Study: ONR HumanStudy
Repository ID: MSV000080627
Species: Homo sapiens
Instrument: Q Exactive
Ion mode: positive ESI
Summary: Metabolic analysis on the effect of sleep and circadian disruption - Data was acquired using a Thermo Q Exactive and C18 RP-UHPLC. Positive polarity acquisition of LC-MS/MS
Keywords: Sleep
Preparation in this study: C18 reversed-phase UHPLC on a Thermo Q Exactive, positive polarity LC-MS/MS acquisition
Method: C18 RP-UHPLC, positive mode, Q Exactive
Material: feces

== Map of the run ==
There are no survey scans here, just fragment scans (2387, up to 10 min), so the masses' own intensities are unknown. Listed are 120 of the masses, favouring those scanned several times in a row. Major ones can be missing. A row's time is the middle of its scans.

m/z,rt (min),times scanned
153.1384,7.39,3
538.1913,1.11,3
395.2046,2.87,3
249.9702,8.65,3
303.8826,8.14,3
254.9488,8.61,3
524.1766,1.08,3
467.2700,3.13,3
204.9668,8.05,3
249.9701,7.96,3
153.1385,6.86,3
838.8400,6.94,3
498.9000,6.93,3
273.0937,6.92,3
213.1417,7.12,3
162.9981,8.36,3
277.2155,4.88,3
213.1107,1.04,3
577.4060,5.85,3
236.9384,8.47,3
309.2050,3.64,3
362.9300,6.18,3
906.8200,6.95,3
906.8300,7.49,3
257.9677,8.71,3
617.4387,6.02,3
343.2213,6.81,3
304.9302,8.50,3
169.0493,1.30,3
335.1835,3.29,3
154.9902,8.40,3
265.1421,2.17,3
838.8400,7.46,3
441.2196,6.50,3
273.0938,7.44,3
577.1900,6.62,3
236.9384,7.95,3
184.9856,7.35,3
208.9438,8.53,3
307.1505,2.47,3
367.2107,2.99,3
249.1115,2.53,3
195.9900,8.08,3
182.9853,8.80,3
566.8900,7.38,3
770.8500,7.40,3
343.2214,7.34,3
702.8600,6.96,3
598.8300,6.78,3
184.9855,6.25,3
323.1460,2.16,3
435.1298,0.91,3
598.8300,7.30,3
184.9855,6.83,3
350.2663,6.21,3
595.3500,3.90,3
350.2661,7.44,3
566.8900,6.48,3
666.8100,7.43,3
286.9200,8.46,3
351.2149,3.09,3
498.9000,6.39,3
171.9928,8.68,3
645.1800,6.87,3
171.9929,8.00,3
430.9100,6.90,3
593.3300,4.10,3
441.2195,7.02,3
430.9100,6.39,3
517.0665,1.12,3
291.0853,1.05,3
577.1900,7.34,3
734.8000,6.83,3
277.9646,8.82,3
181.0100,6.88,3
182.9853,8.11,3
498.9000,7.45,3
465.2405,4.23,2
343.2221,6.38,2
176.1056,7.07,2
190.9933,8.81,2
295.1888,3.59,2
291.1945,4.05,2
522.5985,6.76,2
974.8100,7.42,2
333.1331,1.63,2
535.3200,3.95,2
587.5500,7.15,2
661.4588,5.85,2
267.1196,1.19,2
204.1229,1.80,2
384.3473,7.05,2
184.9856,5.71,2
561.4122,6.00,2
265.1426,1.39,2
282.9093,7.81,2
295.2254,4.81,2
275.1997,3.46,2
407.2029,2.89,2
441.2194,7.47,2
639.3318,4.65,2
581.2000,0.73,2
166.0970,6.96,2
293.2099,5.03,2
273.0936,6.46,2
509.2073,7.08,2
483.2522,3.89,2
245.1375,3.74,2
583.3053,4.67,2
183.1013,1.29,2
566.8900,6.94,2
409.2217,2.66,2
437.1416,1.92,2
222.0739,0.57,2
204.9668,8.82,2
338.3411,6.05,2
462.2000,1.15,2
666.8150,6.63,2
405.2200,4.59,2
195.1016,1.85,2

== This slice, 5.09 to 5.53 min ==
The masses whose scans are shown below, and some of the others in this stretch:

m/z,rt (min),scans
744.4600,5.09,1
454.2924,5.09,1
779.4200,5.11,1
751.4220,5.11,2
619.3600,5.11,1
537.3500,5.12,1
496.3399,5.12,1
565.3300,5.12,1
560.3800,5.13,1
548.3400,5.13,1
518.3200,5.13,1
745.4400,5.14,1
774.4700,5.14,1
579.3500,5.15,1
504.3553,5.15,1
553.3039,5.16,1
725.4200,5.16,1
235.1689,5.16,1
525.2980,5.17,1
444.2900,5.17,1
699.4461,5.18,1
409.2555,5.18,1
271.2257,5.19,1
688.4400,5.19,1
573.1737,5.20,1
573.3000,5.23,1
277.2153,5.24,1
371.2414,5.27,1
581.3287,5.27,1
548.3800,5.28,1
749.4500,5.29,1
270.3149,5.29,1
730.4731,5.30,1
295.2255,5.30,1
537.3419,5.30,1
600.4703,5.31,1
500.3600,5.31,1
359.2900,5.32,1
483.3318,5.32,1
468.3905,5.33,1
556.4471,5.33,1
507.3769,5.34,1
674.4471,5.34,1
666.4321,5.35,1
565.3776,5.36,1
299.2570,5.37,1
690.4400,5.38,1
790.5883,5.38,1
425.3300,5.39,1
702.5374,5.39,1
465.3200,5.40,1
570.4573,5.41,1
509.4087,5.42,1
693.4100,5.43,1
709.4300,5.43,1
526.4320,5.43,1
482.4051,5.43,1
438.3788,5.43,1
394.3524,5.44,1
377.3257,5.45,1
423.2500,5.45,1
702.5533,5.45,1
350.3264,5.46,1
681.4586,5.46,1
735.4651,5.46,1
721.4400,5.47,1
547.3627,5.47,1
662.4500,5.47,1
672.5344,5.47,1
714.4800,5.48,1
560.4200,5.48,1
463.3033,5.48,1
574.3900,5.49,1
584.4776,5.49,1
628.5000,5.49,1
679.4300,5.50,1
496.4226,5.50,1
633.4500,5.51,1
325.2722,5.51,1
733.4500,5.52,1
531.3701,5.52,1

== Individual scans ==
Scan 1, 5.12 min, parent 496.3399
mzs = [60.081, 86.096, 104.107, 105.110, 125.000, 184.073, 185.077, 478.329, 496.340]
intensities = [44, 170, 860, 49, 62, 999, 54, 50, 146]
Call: lysophosphatidylcholine; LPC 16:0; C24H50NO7P; [M+H]+.
Assigned peaks: m/z 60.081 C3H10N+; m/z 86.096 C5H12N+; m/z 104.107 C5H14NO+; m/z 125.000 C2H6O4P+; m/z 184.073 C5H15NO4P+; m/z 478.329 C24H49NO6P+ loss of H2O; m/z 496.340 C24H51NO7P+ (precursor)

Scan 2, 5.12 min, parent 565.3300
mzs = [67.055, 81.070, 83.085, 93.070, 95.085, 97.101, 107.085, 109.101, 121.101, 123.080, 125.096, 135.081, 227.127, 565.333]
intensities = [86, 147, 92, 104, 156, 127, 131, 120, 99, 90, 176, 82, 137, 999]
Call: Low-mass fragments fit 109.101 C8H13+, 107.085 C8H11+, 97.101 C7H13+, 95.085 C7H11+, 93.070 C7H9+, 83.085 C6H11+, 81.070 C6H9+, 67.055 C5H7+.

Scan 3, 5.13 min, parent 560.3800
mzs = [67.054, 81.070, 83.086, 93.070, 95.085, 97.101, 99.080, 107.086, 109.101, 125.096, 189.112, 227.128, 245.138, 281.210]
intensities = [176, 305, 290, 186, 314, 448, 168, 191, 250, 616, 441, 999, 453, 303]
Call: Tentative formulas, best first: C29H54NO9+, score 0.36. Low-mass fragments fit 109.101 C8H13+, 107.086 C8H11+, 97.101 C7H13+, 95.085 C7H11+, 93.070 C7H9+, 83.086 C6H11+, 81.070 C6H9+, 67.054 C5H7+.

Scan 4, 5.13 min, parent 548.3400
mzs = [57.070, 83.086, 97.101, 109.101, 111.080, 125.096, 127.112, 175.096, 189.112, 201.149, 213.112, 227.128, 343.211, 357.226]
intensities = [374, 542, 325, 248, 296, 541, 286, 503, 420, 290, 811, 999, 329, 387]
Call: [M+NH4]+ of C27H46O10; a weak lead is CCCCCCCC(=O)OCC(COC(=O)CCC(=O)OC(C)CC(=O)O)OC(=O)CCCCCCC or something close to it.
Assigned peaks: m/z 57.070 C4H9+; m/z 83.086 C6H11+; m/z 97.101 C7H13+; m/z 109.101 C8H13+; m/z 111.080 C7H11O+; m/z 127.112 C8H15O+; m/z 175.096 C8H15O4+; m/z 189.112 C9H17O4+; m/z 201.149 C11H21O3+; m/z 213.112 C11H17O4+; m/z 227.128 C12H19O4+; m/z 343.211 C18H31O6+; m/z 357.226 C19H33O6+

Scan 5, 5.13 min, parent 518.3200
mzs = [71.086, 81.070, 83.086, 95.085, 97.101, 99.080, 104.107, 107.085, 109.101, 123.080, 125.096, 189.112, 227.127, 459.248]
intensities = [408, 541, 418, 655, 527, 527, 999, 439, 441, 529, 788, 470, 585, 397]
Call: Appears at about the same time as scan 1, and together they fit one molecule, C24H50NO7P, as [M+H]+ there and [M+Na]+ here. The ion is then C24H50NNaO7P+.
Assigned peaks: m/z 71.086 C5H11+; m/z 81.070 C6H9+; m/z 83.086 C6H11+; m/z 95.085 C7H11+; m/z 97.101 C7H13+; m/z 99.080 C6H11O+; m/z 104.107 C5H14NO+; m/z 107.085 C8H11+; m/z 109.101 C8H13+; m/z 189.112 C9H17O4+; m/z 227.127 C12H19O4+; m/z 459.248 C21H41NaO7P+ loss of C3H9N

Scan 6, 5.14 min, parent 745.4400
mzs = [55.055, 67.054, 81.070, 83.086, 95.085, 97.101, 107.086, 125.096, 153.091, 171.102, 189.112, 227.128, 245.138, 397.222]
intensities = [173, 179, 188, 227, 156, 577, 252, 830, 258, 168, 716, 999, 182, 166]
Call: Likely formula C38H64O14 ([M+H]+, ion C38H65O14+).
Assigned peaks: m/z 55.055 C4H7+; m/z 67.054 C5H7+; m/z 81.070 C6H9+; m/z 83.086 C6H11+; m/z 95.085 C7H11+; m/z 97.101 C7H13+; m/z 107.086 C8H11+; m/z 153.091 C9H13O2+; m/z 171.102 C9H15O3+; m/z 189.112 C9H17O4+; m/z 227.128 C12H19O4+; m/z 245.138 C12H21O5+; m/z 397.222 C21H33O7+

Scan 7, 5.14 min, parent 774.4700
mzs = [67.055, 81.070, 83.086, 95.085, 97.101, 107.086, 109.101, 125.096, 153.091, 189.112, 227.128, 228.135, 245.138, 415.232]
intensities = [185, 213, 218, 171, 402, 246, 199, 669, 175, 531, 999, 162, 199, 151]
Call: Low-mass fragments fit 109.101 C8H13+, 107.086 C8H11+, 97.101 C7H13+, 95.085 C7H11+, 83.086 C6H11+, 81.070 C6H9+, 67.055 C5H7+.

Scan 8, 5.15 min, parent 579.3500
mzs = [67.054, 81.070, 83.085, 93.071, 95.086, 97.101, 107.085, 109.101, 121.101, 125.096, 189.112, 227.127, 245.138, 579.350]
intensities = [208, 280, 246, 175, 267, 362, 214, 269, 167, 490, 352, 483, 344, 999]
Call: Tentative formulas, best first: C32H51O9+, score 0.14. Low-mass fragments fit 109.101 C8H13+, 107.085 C8H11+, 97.101 C7H13+, 95.086 C7H11+, 93.071 C7H9+, 83.085 C6H11+, 81.070 C6H9+, 67.054 C5H7+.

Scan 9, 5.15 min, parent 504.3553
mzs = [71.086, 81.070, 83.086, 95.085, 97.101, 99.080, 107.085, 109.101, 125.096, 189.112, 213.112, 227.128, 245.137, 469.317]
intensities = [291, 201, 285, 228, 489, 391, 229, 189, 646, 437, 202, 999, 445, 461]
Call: Ion formula probably C26H50NO8+.
Assigned peaks: m/z 71.086 C5H11+; m/z 81.070 C6H9+; m/z 83.086 C6H11+; m/z 95.085 C7H11+; m/z 97.101 C7H13+; m/z 99.080 C6H11O+; m/z 107.085 C8H11+; m/z 109.101 C8H13+; m/z 189.112 C9H17O4+; m/z 213.112 C11H17O4+; m/z 227.128 C12H19O4+; m/z 245.137 C12H21O5+; m/z 469.317 C26H45O7+ loss of H2O + NH3

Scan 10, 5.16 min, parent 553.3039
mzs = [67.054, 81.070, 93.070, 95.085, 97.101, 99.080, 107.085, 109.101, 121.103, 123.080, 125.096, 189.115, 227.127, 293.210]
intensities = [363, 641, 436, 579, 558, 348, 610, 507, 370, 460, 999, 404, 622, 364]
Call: Low-mass fragments fit 109.101 C8H13+, 107.085 C8H11+, 97.101 C7H13+, 95.085 C7H11+, 93.070 C7H9+, 81.070 C6H9+, 67.054 C5H7+.

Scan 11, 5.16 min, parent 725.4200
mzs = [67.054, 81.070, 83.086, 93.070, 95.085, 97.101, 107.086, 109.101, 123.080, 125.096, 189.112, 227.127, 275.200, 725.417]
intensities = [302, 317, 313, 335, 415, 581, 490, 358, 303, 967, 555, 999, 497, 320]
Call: Tentative formulas, best first: C49H57O5+, score 0.09. Low-mass fragments fit 109.101 C8H13+, 107.086 C8H11+, 97.101 C7H13+, 95.085 C7H11+, 93.070 C7H9+, 83.086 C6H11+, 81.070 C6H9+, 67.054 C5H7+.

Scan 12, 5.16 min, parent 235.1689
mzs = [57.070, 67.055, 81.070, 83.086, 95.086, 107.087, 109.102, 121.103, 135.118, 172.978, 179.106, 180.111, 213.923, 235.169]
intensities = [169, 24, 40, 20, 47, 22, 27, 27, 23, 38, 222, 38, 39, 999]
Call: Likely formula C15H22O2 ([M+H]+, ion C15H23O2+).
Assigned peaks: m/z 57.070 C4H9+; m/z 67.055 C5H7+; m/z 81.070 C6H9+; m/z 83.086 C6H11+; m/z 95.086 C7H11+; m/z 107.087 C8H11+; m/z 109.102 C8H13+; m/z 179.106 C11H15O2+ loss of C4H8; m/z 235.169 C15H23O2+ (precursor)
Ranked candidates for C15H22O2 [M+H]+: 3,5-Ditert-butyl-4-hydroxybenzaldehyde, CC(C)(C)c1cc(C=O)cc(C(C)(C)C)c1O: 22%; 3,5-Di-tert-butylsalicylaldehyde, CC(C)(C)c1cc(C=O)c(O)c(C(C)(C)C)c1: 13%; 3,5-Di-tert-butylbenzoic acid, CC(C)(C)c1cc(C(=O)O)cc(C(C)(C)C)c1: 4%; not listed: 61%

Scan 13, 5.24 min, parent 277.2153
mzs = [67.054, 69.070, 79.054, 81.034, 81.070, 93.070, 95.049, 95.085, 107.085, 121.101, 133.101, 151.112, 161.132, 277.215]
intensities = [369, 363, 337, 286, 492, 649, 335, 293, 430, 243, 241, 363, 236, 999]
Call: Composition C18H29O2+; not identified further.
Assigned peaks: m/z 67.054 C5H7+; m/z 69.070 C5H9+; m/z 79.054 C6H7+; m/z 81.034 C5H5O+; m/z 81.070 C6H9+; m/z 93.070 C7H9+; m/z 95.049 C6H7O+; m/z 95.085 C7H11+; m/z 107.085 C8H11+; m/z 133.101 C10H13+; m/z 151.112 C10H15O+; m/z 161.132 C12H17+; m/z 277.215 C18H29O2+ (precursor)

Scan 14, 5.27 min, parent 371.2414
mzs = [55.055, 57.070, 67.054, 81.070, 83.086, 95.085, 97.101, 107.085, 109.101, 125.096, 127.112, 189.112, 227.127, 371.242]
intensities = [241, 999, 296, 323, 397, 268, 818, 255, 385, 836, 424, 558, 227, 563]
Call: Ion formula probably C20H35O6+.
Assigned peaks: m/z 55.055 C4H7+; m/z 57.070 C4H9+; m/z 67.054 C5H7+; m/z 81.070 C6H9+; m/z 83.086 C6H11+; m/z 95.085 C7H11+; m/z 97.101 C7H13+; m/z 107.085 C8H11+; m/z 109.101 C8H13+; m/z 127.112 C8H15O+; m/z 189.112 C9H17O4+; m/z 227.127 C12H19O4+; m/z 371.242 C20H35O6+ (precursor)

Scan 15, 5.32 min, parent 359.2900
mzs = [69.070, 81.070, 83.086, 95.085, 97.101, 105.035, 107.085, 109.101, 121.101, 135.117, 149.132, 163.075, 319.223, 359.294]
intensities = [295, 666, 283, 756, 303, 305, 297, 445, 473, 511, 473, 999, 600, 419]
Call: Tentative formulas, best first: C19H39N2O4+, score 0.38. Low-mass fragments fit 149.132 C11H17+, 135.117 C10H15+, 109.101 C8H13+, 107.085 C8H11+, 97.101 C7H13+, 95.085 C7H11+, 83.086 C6H11+, 81.070 C6H9+, 69.070 C5H9+.

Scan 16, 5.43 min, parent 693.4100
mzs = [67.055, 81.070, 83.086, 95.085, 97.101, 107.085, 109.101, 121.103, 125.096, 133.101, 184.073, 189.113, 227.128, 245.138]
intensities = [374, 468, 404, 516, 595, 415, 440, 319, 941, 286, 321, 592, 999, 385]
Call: Low-mass fragments fit 133.101 C10H13+, 109.101 C8H13+, 107.085 C8H11+, 97.101 C7H13+, 95.085 C7H11+, 83.086 C6H11+, 81.070 C6H9+, 67.055 C5H7+.

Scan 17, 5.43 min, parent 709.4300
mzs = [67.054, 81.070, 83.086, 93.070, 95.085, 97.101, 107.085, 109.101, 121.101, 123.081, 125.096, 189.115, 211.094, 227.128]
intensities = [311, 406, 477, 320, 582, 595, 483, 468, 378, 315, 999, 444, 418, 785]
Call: Low-mass fragments fit 109.101 C8H13+, 107.085 C8H11+, 97.101 C7H13+, 95.085 C7H11+, 93.070 C7H9+, 83.086 C6H11+, 81.070 C6H9+, 67.054 C5H7+.

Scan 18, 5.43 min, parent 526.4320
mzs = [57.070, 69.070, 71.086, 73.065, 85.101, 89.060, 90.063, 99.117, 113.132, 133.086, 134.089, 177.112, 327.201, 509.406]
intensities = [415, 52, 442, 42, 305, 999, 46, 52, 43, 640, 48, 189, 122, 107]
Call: [M+NH4]+ of C27H56O8; a weak lead is CCCCCCCCCCCCCOCCOCCOCCOCCOCCOCCOCCO or something close to it. Likely class: Organooxygen compounds.
Assigned peaks: m/z 57.070 C4H9+; m/z 69.070 C5H9+; m/z 71.086 C5H11+; m/z 73.065 C4H9O+; m/z 85.101 C6H13+; m/z 99.117 C7H15+; m/z 113.132 C8H17+; m/z 327.201 C14H31O8+; m/z 509.406 C27H57O8+ loss of NH3

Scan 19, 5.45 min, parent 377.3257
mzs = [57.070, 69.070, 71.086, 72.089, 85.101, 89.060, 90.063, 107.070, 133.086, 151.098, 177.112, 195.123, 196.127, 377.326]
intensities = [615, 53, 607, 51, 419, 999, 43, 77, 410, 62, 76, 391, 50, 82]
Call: Likely formula C21H44O5 ([M+H]+, ion C21H45O5+).
Assigned peaks: m/z 57.070 C4H9+; m/z 69.070 C5H9+; m/z 71.086 C5H11+; m/z 85.101 C6H13+; m/z 107.070 C4H11O3+; m/z 195.123 C8H19O5+; m/z 377.326 C21H45O5+ (precursor)
Ranked candidates for C21H44O5 [M+H]+: 2-[2-[2-(2-tridecoxyethoxy)ethoxy]ethoxy]ethanol, CCCCCCCCCCCCCOCCOCCOCCOCCO: 44%; not listed: 56%

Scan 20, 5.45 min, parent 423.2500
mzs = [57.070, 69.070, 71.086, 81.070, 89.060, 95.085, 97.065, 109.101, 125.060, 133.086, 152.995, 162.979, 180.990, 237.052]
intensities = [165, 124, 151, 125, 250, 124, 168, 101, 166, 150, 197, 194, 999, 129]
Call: [M+H]+ of C20H39O7P; a weak lead is dibutyl 2-dibutoxyphosphorylbutanedioate, CCCCOC(=O)CC(C(=O)OCCCC)P(=O)(OCCCC)OCCCC or something close to it.
Assigned peaks: m/z 57.070 C4H9+; m/z 69.070 C5H9+; m/z 71.086 C5H11+; m/z 81.070 C6H9+; m/z 89.060 C4H9O2+; m/z 95.085 C7H11+; m/z 97.065 C6H9O+; m/z 109.101 C8H13+; m/z 125.060 C7H9O2+; m/z 133.086 C6H13O3+; m/z 152.995 C3H6O5P+; m/z 162.979 C4H4O5P+; m/z 180.990 C4H6O6P+; m/z 237.052 C8H14O6P+
Ranked candidates for C20H39O7P [M+H]+: dibutyl 2-dibutoxyphosphorylbutanedioate, CCCCOC(=O)CC(C(=O)OCCCC)P(=O)(OCCCC)OCCCC: 38%; (1,4-dioctoxy-1,4-dioxobutan-2-yl)phosphonic acid, CCCCCCCCOC(=O)CC(C(=O)OCCCCCCCC)P(=O)(O)O: 11%; 2-dioctoxyphosphorylbutanedioic acid, CCCCCCCCOP(=O)(OCCCCCCCC)C(CC(=O)O)C(=O)O: 3%; not listed: 48%

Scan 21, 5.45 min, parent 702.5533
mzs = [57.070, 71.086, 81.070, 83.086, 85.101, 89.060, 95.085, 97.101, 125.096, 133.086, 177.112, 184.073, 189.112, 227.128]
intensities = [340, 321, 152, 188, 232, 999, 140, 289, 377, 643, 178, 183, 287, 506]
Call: Tentative formulas, best first: C39H76NO9+, score 0.36. Low-mass fragments fit 97.101 C7H13+, 95.085 C7H11+, 89.060 C4H9O2+, 85.101 C6H13+, 83.086 C6H11+, 81.070 C6H9+, 71.086 C5H11+, 57.070 C4H9+. Possible markers: 89.060 (polyethylene glycol unit).

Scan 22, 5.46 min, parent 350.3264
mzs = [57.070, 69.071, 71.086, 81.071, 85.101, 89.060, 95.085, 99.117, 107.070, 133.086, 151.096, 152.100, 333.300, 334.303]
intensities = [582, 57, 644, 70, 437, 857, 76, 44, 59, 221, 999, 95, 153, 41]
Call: [M+NH4]+ of C19H40O4; a weak lead is 2-[2-(2-tridecoxyethoxy)ethoxy]ethanol, CCCCCCCCCCCCCOCCOCCOCCO or something close to it. Likely class: Organooxygen compounds.
Assigned peaks: m/z 57.070 C4H9+; m/z 69.071 C5H9+; m/z 71.086 C5H11+; m/z 81.071 C6H9+; m/z 85.101 C6H13+; m/z 95.085 C7H11+; m/z 99.117 C7H15+; m/z 107.070 C4H11O3+; m/z 151.096 C6H15O4+; m/z 333.300 C19H41O4+ loss of NH3

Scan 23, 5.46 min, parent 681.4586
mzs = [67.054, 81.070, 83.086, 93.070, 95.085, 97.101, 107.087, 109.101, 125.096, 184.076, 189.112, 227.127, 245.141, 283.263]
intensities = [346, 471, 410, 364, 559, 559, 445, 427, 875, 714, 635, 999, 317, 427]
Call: Low-mass fragments fit 109.101 C8H13+, 107.087 C8H11+, 97.101 C7H13+, 95.085 C7H11+, 93.070 C7H9+, 83.086 C6H11+, 81.070 C6H9+, 67.054 C5H7+.

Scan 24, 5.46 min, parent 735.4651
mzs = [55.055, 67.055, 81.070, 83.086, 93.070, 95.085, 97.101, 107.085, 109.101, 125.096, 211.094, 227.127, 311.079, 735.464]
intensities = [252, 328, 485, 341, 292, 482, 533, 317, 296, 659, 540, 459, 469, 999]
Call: Low-mass fragments fit 109.101 C8H13+, 107.085 C8H11+, 97.101 C7H13+, 95.085 C7H11+, 93.070 C7H9+, 83.086 C6H11+, 81.070 C6H9+, 67.055 C5H7+, 55.055 C4H7+.

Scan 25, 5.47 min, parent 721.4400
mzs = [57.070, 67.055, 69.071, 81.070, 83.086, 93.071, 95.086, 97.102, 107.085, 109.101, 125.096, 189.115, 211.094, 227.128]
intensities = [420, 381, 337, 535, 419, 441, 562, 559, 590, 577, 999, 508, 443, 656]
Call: Low-mass fragments fit 109.101 C8H13+, 107.085 C8H11+, 97.102 C7H13+, 95.086 C7H11+, 93.071 C7H9+, 83.086 C6H11+, 81.070 C6H9+, 69.071 C5H9+, 67.055 C5H7+, 57.070 C4H9+.

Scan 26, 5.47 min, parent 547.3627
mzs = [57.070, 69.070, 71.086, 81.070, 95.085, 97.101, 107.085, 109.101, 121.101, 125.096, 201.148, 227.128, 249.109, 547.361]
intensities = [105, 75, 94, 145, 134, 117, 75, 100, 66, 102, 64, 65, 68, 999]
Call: Elutes with scan 18, and the two masses fit one molecule, C27H56O8, as [M+NH4]+ there and [M+K]+ here. Going by this scan only: Likely formula C30H52O7 ([M+Na]+, ion C30H52NaO7+). A better scan would help confirm this.
Assigned peaks: m/z 57.070 C4H9+; m/z 69.070 C5H9+; m/z 71.086 C5H11+; m/z 81.070 C6H9+; m/z 95.085 C7H11+; m/z 97.101 C7H13+; m/z 107.085 C8H11+; m/z 109.101 C8H13+; m/z 201.148 C11H21O3+; m/z 227.128 C12H19O4+; m/z 249.109 C12H18NaO4+; m/z 547.361 C30H52NaO7+ (precursor)

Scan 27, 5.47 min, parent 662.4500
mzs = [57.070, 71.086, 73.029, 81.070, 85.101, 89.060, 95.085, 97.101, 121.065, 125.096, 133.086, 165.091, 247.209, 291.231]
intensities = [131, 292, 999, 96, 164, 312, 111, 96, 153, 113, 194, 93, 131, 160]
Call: Likely formula C34H60O11 ([M+NH4]+, ion C34H64NO11+).
Assigned peaks: m/z 57.070 C4H9+; m/z 71.086 C5H11+; m/z 73.029 C3H5O2+; m/z 81.070 C6H9+; m/z 85.101 C6H13+; m/z 89.060 C4H9O2+; m/z 95.085 C7H11+; m/z 97.101 C7H13+; m/z 121.065 C8H9O+; m/z 133.086 C6H13O3+; m/z 165.091 C10H13O2+; m/z 291.231 C19H31O2+

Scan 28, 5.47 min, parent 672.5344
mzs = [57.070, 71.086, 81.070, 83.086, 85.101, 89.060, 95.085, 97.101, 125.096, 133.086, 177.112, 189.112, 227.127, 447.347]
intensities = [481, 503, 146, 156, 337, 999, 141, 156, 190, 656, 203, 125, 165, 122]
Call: [M+NH4]+ of C38H70O8; a weak lead is CCCCCCCCCCCCCCCCCCc1ccc(OCCOCCOCCOCCOCCOCCOCCO)cc1 or something close to it.
Assigned peaks: m/z 57.070 C4H9+; m/z 71.086 C5H11+; m/z 81.070 C6H9+; m/z 83.086 C6H11+; m/z 85.101 C6H13+; m/z 95.085 C7H11+; m/z 97.101 C7H13+; m/z 189.112 C9H17O4+; m/z 227.127 C12H19O4+
Ranked candidates for C38H70O8 [M+NH4]+: CCCCCCCCCCCCCCCCCCc1ccc(OCCOCCOCCOCCOCCOCCOCCO)cc1: 26%; CCCCCCCCCOCCOCCOCCOCCOCCOCCOCCOc1ccc(CCCCCCCCC)cc1 (in silico): 5%; not listed: 69%

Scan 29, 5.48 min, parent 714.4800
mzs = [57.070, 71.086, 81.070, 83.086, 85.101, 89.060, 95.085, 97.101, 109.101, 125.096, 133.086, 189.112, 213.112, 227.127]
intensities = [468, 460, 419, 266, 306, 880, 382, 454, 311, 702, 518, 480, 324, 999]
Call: Tentative formulas, best first: C38H68NO11+, score 0.15. Low-mass fragments fit 109.101 C8H13+, 97.101 C7H13+, 95.085 C7H11+, 89.060 C4H9O2+, 85.101 C6H13+, 83.086 C6H11+, 81.070 C6H9+, 71.086 C5H11+, 57.070 C4H9+. Possible markers: 89.060 (polyethylene glycol unit).

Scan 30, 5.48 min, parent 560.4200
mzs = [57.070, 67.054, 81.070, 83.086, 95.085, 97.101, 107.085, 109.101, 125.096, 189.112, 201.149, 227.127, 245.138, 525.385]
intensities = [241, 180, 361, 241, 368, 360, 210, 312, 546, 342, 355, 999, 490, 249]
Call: Likely formula C30H54O8 ([M+NH4]+, ion C30H58NO8+). A better scan would help confirm this.
Assigned peaks: m/z 57.070 C4H9+; m/z 67.054 C5H7+; m/z 81.070 C6H9+; m/z 83.086 C6H11+; m/z 95.085 C7H11+; m/z 97.101 C7H13+; m/z 107.085 C8H11+; m/z 109.101 C8H13+; m/z 189.112 C9H17O4+; m/z 201.149 C11H21O3+; m/z 227.127 C12H19O4+; m/z 245.138 C12H21O5+

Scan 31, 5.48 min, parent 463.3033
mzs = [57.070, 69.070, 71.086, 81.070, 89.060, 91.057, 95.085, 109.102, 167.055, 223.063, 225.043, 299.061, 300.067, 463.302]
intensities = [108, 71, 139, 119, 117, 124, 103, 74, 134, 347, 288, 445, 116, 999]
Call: Reads as siloxane background ion.

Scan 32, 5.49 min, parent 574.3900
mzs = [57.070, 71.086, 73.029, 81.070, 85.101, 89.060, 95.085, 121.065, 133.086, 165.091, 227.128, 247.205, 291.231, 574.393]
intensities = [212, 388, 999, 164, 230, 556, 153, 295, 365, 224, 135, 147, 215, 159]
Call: [M+NH4]+ of C30H52O9; a weak lead is CCCCCCCCCc1ccc(OCCOCCOCCOCCOCCOCCOCCC(=O)O)cc1 or something close to it.
Assigned peaks: m/z 57.070 C4H9+; m/z 71.086 C5H11+; m/z 73.029 C3H5O2+; m/z 81.070 C6H9+; m/z 85.101 C6H13+; m/z 89.060 C4H9O2+; m/z 95.085 C7H11+; m/z 121.065 C8H9O+; m/z 133.086 C6H13O3+; m/z 165.091 C10H13O2+; m/z 227.128 C12H19O4+; m/z 247.205 C17H27O+; m/z 291.231 C19H31O2+; m/z 574.393 C30H56NO9+ (precursor)
Ranked candidates for C30H52O9 [M+NH4]+: CCCCCCCCCc1ccc(OCCOCCOCCOCCOCCOCCOCCC(=O)O)cc1: 21%; CCCCCCCCCc1ccc(OCCOCCOCCOCCOCCOCCOCCOC=O)cc1 (in silico): 5%; not listed: 74%

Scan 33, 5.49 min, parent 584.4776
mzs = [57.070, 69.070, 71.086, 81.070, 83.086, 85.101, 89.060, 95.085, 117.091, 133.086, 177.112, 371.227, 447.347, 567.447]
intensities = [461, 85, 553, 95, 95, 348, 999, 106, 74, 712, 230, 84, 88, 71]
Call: Ion formula probably C30H66NO9+. A better scan would help confirm this.
Assigned peaks: m/z 57.070 C4H9+; m/z 69.070 C5H9+; m/z 71.086 C5H11+; m/z 81.070 C6H9+; m/z 83.086 C6H11+; m/z 85.101 C6H13+; m/z 89.060 C4H9O2+; m/z 95.085 C7H11+; m/z 117.091 C6H13O2+; m/z 133.086 C6H13O3+; m/z 177.112 C8H17O4+; m/z 371.227 C16H35O9+; m/z 567.447 C30H63O9+ loss of NH3
Ranked candidates for C30H62O9 [M+NH4]+: CCCCCCCCCCCCCCOCCOCCOCCOCCOCCOCCOCCOCCO: 37%; not listed: 63%

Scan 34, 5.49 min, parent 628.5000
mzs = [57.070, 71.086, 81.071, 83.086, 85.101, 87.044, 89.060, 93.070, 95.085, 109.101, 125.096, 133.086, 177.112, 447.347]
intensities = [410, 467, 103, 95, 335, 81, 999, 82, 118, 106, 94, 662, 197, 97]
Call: Likely formula C32H66O10 ([M+NH4]+, ion C32H70NO10+). Likely class: Organooxygen compounds.
Assigned peaks: m/z 57.070 C4H9+; m/z 71.086 C5H11+; m/z 81.071 C6H9+; m/z 83.086 C6H11+; m/z 85.101 C6H13+; m/z 87.044 C4H7O2+; m/z 89.060 C4H9O2+; m/z 93.070 C7H9+; m/z 95.085 C7H11+; m/z 109.101 C8H13+; m/z 133.086 C6H13O3+; m/z 177.112 C8H17O4+
Ranked candidates for C32H66O10 [M+NH4]+: CCCCCCCCCCCCCCOCCOCCOCCOCCOCCOCCOCCOCCOCCO: 50%; not listed: 50%

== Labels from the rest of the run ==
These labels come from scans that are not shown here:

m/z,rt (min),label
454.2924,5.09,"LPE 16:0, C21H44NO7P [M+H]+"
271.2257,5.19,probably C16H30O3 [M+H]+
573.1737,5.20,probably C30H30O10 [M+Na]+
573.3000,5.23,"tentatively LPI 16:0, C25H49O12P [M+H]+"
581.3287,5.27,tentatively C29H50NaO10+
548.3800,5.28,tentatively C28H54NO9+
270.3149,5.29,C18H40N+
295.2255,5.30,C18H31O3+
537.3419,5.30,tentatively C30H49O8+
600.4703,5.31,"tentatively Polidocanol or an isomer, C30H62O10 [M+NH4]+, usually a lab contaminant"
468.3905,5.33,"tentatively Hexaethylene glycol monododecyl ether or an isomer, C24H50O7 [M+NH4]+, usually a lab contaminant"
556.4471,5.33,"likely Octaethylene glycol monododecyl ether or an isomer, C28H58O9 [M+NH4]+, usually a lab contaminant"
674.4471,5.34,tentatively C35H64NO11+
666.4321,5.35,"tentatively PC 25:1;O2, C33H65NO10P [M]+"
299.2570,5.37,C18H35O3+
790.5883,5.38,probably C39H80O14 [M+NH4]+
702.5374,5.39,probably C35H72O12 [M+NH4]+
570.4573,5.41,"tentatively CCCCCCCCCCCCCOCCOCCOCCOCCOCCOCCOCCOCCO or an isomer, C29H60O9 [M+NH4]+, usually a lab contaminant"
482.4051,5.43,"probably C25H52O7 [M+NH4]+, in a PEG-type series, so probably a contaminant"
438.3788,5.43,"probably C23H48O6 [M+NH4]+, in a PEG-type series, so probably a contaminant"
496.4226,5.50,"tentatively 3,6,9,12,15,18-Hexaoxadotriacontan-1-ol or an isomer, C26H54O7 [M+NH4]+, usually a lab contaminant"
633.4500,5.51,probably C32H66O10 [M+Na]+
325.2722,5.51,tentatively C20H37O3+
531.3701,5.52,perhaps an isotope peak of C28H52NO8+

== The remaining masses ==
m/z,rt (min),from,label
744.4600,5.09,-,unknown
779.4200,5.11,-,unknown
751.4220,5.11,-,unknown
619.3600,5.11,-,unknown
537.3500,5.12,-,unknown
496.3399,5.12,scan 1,"LPC 16:0, C24H50NO7P [M+H]+"
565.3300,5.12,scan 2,unknown
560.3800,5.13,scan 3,unknown
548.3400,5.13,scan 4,"tentatively CCCCCCCC(=O)OCC(COC(=O)CCC(=O)OC(C)CC(=O)O)OC(=O)CCCCCCC or an isomer, C27H46O10 [M+NH4]+"
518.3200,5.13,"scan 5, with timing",probably [M+Na]+ of the molecule that gives 496.3399 (LPC 16:0)
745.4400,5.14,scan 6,probably C38H64O14 [M+H]+
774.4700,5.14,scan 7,unknown
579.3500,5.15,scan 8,unknown
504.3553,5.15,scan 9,tentatively C26H50NO8+
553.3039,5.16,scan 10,unknown
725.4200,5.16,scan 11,unknown
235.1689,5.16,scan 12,probably C15H22O2 [M+H]+
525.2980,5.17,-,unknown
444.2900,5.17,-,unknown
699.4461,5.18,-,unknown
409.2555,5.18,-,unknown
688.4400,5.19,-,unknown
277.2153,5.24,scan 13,C18H29O2+
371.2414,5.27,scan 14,tentatively C20H35O6+
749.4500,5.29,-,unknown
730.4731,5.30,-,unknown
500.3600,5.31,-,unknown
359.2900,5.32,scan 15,unknown
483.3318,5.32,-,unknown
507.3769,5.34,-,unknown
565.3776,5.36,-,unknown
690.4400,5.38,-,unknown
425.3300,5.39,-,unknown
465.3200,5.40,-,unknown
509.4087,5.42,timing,"probably [M+H]+ of the molecule that gives 526.4320 (tentatively CCCCCCCCCCCCCOCCOCCOCCOCCOCCOCCOCCO or an isomer), usually a lab contaminant"
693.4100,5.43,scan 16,unknown
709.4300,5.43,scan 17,unknown
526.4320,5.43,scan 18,"tentatively CCCCCCCCCCCCCOCCOCCOCCOCCOCCOCCOCCO or an isomer, C27H56O8 [M+NH4]+, usually a lab contaminant"
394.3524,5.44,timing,probably [M+NH4]+ of the molecule that gives 377.3257 (C21H44O5)
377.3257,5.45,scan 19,probably C21H44O5 [M+H]+
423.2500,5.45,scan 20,"tentatively dibutyl 2-dibutoxyphosphorylbutanedioate or an isomer, C20H39O7P [M+H]+, usually a lab contaminant"
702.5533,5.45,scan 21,unknown
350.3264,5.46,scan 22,"tentatively 2-[2-(2-tridecoxyethoxy)ethoxy]ethanol or an isomer, C19H40O4 [M+NH4]+, usually a lab contaminant"
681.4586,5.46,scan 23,unknown
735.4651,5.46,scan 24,unknown
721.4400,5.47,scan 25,unknown
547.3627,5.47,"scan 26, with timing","probably C30H52O7 [M+Na]+, though it may just be [M+K]+ of the molecule that gives 526.4320 (tentatively CCCCCCCCCCCCCOCCOCCOCCOCCOCCOCCOCCO or an isomer), usually a lab contaminant"
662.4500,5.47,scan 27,probably C34H60O11 [M+NH4]+
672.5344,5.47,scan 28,"tentatively CCCCCCCCCCCCCCCCCCc1ccc(OCCOCCOCCOCCOCCOCCOCCO)cc1 or an isomer, C38H70O8 [M+NH4]+, usually a lab contaminant"
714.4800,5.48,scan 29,unknown
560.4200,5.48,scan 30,probably C30H54O8 [M+NH4]+
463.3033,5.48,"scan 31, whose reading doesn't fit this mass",unknown
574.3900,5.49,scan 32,"tentatively CCCCCCCCCc1ccc(OCCOCCOCCOCCOCCOCCOCCC(=O)O)cc1 or an isomer, C30H52O9 [M+NH4]+, usually a lab contaminant"
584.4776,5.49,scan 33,tentatively C30H66NO9+
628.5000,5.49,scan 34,probably C32H66O10 [M+NH4]+
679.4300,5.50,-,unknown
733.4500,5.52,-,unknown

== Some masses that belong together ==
- At 5.12 min, 2 masses probably come from one molecule, LPC 16:0 (C24H50NO7P): 496.3399 [M+H]+ and 518.3200 [M+Na]+.
- At 5.43 min, 2 masses probably come from one molecule, tentatively CCCCCCCCCCCCCOCCOCCOCCOCCOCCOCCOCCO or an isomer (C27H56O8), usually a lab contaminant: 526.4320 [M+NH4]+ and 509.4087 [M+H]+.
- At 5.45 min, 2 masses probably come from one molecule, C21H44O5: 377.3257 [M+H]+ and 394.3524 [M+NH4]+.